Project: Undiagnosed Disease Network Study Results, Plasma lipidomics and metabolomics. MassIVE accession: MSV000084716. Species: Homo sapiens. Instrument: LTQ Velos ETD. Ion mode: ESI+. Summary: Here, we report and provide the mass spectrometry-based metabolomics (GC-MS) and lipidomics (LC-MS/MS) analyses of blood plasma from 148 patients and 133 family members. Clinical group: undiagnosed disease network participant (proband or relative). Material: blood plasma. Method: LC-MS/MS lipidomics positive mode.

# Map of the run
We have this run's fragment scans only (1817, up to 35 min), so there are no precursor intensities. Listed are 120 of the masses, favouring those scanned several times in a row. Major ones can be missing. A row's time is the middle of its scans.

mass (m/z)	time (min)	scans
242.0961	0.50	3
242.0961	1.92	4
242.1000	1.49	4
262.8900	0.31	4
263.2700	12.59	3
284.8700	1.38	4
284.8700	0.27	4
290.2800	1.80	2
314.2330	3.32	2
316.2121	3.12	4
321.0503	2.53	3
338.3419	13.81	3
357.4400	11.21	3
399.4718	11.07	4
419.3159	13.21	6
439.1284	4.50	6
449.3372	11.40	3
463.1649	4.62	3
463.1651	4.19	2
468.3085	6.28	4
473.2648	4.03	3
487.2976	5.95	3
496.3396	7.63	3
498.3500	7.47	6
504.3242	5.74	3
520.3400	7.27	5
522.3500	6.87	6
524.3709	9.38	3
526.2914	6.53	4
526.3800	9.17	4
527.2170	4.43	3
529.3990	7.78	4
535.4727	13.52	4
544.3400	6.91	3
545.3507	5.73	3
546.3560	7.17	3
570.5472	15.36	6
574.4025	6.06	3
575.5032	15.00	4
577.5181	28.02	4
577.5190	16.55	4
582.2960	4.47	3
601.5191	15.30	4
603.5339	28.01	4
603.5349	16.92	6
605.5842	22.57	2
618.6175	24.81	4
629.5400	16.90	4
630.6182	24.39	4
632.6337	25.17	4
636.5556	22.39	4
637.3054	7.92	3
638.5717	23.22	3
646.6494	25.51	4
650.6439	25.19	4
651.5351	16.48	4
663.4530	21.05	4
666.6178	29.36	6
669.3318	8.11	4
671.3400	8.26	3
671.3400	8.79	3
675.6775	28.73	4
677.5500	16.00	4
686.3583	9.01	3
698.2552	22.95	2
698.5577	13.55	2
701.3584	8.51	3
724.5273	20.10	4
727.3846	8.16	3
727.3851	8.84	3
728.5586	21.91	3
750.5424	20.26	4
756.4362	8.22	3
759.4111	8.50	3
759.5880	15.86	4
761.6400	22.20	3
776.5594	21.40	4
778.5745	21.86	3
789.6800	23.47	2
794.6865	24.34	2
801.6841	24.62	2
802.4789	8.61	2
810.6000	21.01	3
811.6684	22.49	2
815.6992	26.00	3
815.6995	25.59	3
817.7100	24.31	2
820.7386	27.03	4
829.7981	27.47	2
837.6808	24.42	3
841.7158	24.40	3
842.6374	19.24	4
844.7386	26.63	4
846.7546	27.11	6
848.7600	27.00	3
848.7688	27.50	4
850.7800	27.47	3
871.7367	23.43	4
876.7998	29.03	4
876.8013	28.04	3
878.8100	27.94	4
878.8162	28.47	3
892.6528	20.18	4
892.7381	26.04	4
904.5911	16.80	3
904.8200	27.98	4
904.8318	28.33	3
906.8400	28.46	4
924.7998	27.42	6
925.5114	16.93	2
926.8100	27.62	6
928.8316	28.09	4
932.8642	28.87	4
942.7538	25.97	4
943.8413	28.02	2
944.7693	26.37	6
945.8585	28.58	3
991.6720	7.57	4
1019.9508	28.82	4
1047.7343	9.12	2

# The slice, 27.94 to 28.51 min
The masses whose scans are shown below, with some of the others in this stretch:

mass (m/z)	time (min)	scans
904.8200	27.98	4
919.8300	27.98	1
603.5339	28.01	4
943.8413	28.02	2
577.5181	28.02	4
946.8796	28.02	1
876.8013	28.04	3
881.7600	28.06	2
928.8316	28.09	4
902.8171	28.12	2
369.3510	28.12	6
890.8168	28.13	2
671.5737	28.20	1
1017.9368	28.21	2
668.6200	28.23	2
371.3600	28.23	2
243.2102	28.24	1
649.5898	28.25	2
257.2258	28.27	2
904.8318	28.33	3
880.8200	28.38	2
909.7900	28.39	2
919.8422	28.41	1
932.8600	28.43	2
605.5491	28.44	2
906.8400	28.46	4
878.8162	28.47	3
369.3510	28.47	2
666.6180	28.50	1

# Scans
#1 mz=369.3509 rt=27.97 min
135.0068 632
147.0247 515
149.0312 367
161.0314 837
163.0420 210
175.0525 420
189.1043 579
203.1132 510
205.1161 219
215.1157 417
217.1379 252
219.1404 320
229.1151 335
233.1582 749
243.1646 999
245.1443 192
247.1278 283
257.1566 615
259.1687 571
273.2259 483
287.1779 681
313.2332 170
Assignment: The ion is C27H45+. This scan alone may not settle the call. Some main peaks are unassigned, so the spectrum may be mixed.

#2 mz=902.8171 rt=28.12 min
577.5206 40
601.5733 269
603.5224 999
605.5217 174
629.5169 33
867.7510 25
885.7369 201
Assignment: The ion is C57H108NO6+. Likely class: Glycerolipids. This scan alone may not settle the call.
Annotated peaks:
  603.5224: C38H69NO4+•

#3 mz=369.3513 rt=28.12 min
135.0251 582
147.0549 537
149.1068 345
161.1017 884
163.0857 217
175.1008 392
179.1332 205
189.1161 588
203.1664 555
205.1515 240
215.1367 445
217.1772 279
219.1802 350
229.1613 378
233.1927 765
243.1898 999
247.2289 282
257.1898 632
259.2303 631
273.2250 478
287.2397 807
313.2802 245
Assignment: The ion is C27H45+. This scan alone may not settle the call. Some main peaks are unassigned, so the spectrum may be mixed.

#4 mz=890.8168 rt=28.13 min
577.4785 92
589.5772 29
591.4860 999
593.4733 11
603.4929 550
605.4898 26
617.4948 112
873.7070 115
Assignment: Tentative composition C56H108NO6+.
Annotated peaks:
  591.4860: C36H65NO5+•

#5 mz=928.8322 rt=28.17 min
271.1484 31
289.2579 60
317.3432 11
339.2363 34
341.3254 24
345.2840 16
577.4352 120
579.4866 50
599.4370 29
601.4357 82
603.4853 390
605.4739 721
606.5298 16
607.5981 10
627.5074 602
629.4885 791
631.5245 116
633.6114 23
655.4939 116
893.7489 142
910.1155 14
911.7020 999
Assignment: The ion is C59H110NO6+. Some main peaks are unassigned, so the spectrum may be mixed.

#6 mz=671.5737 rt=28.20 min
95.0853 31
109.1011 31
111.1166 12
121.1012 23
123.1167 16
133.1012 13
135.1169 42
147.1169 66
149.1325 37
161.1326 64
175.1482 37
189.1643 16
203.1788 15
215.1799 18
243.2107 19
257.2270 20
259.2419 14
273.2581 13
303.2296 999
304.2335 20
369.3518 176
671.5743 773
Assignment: A weak lead: CE 18:2, C45H76O2, [M+Na]+.
Annotated peaks:
  671.5743: precursor
  369.3518: C27H45+
  303.2296: C18H32NaO2+
  161.1326: C12H17+
  147.1169: C11H15+
  135.1169: C10H15+

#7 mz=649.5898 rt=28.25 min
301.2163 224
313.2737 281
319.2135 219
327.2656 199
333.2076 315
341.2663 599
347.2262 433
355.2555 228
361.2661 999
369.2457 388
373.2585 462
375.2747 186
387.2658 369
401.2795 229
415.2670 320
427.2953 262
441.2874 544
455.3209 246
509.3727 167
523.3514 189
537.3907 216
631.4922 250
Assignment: Elutes with scan 6, and the two masses fit one molecule, C45H76O2, as [M+Na]+ there and [M+H]+ here. That would make the ion C45H77O2+.

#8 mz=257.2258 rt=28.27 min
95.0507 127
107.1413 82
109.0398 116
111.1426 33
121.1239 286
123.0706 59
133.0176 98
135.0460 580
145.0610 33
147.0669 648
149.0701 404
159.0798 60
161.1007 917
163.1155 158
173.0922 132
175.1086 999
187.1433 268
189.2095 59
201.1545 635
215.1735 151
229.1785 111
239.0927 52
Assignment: The ion is C19H29+. This scan alone may not settle the call. Some main peaks are unassigned, so the spectrum may be mixed.

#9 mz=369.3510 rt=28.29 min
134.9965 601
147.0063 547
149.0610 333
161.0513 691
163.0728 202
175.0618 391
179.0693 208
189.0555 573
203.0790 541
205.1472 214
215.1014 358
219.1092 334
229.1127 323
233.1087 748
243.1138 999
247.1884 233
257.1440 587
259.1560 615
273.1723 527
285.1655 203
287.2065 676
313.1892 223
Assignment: The ion is C27H45+. This scan alone may not settle the call. Some main peaks are unassigned, so the spectrum may be mixed.

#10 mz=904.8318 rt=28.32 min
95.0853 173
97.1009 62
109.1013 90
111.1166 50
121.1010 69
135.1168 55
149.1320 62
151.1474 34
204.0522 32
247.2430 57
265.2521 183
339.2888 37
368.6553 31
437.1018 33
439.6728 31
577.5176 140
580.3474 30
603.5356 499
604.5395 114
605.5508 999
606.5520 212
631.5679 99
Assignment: Lipid: TG 54:2 (C57H106O6, [M+NH4]+).
Annotated peaks:
  631.5679: C41H75O4+
  605.5508: C39H73O4+
  603.5356: C39H71O4+
  577.5176: C37H69O4+
  265.2521: C18H33O+
  247.2430: C18H31+
  149.1320: C11H17+
  135.1168: C10H15+
  121.1010: C9H13+
  111.1166: C8H15+
  109.1013: C8H13+
  97.1009: C7H13+
  95.0853: C7H11+

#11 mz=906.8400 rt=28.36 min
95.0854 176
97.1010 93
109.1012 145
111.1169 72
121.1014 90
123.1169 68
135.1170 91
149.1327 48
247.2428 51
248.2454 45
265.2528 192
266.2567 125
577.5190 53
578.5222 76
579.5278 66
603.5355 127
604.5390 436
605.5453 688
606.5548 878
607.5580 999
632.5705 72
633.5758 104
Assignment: Tentative composition C57H110NO6+. The selected precursor is its M+2 isotope peak.

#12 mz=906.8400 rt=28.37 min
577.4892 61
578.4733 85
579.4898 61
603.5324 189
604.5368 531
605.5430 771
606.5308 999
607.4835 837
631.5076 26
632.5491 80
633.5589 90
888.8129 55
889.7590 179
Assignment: The ion is C57H110NO6+. The selected precursor is its M+2 isotope peak.

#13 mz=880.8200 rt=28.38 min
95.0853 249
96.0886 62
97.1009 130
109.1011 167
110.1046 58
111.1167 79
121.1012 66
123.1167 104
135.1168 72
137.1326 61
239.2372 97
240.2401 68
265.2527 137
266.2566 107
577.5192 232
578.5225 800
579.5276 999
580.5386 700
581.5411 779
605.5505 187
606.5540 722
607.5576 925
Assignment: Tentative composition C55H108NO6+. The selected precursor is its M+2 isotope peak.

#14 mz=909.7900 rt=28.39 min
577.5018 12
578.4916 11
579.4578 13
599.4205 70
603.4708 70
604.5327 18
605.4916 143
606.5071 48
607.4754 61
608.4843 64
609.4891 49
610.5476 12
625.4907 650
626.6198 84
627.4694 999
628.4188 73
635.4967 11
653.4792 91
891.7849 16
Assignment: Comes out with scan 10, and together they fit one molecule, C57H106O6, as [M+NH4]+ there and [M+Na]+ here. That would make the ion C57H106NaO6+.

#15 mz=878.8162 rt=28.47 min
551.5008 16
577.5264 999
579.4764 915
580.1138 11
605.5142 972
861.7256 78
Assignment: Tentative composition C55H108NO6+. Some main peaks are unassigned, so the spectrum may be mixed.

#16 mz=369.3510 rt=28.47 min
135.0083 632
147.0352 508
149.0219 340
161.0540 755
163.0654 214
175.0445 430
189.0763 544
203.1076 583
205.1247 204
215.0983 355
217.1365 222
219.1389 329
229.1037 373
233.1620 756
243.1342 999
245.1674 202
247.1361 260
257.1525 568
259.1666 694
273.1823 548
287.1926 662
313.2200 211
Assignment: The ion is C27H45+. This scan alone may not settle the call. Some main peaks are unassigned, so the spectrum may be mixed.

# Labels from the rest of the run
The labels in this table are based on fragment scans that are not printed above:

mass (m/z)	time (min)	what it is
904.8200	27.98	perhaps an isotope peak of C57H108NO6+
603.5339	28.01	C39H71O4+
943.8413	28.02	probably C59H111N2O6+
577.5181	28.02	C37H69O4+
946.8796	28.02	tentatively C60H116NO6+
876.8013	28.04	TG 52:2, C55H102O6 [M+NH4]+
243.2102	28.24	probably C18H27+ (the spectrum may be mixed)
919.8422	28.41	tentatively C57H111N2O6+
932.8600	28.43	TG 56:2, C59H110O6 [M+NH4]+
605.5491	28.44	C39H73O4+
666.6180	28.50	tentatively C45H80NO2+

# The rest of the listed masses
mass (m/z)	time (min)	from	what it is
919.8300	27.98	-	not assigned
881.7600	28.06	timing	probably [M+Na]+ of the molecule that gives 876.8013 (TG 52:2)
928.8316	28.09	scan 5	probably C59H110NO6+ (the spectrum may be mixed)
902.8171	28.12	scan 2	probably C57H108NO6+
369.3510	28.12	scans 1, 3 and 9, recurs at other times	probably C27H45+ (the spectrum may be mixed) (perhaps background, or a peak's tail)
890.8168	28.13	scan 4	tentatively C56H108NO6+
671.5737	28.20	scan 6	tentatively CE 18:2, C45H76O2 [M+Na]+
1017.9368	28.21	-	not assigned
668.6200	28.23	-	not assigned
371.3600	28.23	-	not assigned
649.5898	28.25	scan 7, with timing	probably [M+H]+ of the molecule that gives 671.5737 (tentatively CE 18:2)
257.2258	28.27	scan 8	probably C19H29+ (the spectrum may be mixed)
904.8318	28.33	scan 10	TG 54:2, C57H106O6 [M+NH4]+
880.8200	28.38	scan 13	perhaps an isotope peak of C55H108NO6+
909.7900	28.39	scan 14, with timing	probably [M+Na]+ of the molecule that gives 904.8318 (TG 54:2)
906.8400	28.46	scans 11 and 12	perhaps an isotope peak of C57H110NO6+
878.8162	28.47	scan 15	tentatively C55H108NO6+ (the spectrum may be mixed)
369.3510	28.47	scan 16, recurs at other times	probably C27H45+ (the spectrum may be mixed) (perhaps background, or a peak's tail)

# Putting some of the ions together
- At 28.04 min, 2 masses probably come from one molecule, TG 52:2 (C55H102O6): 876.8013 [M+NH4]+ and 881.7600 [M+Na]+.
- At 28.20 min, 2 masses probably come from one molecule, tentatively CE 18:2 (C45H76O2): 671.5737 [M+Na]+ and 649.5898 [M+H]+.
- At 28.33 min, 2 masses probably come from one molecule, TG 54:2 (C57H106O6): 904.8318 [M+NH4]+ and 909.7900 [M+Na]+.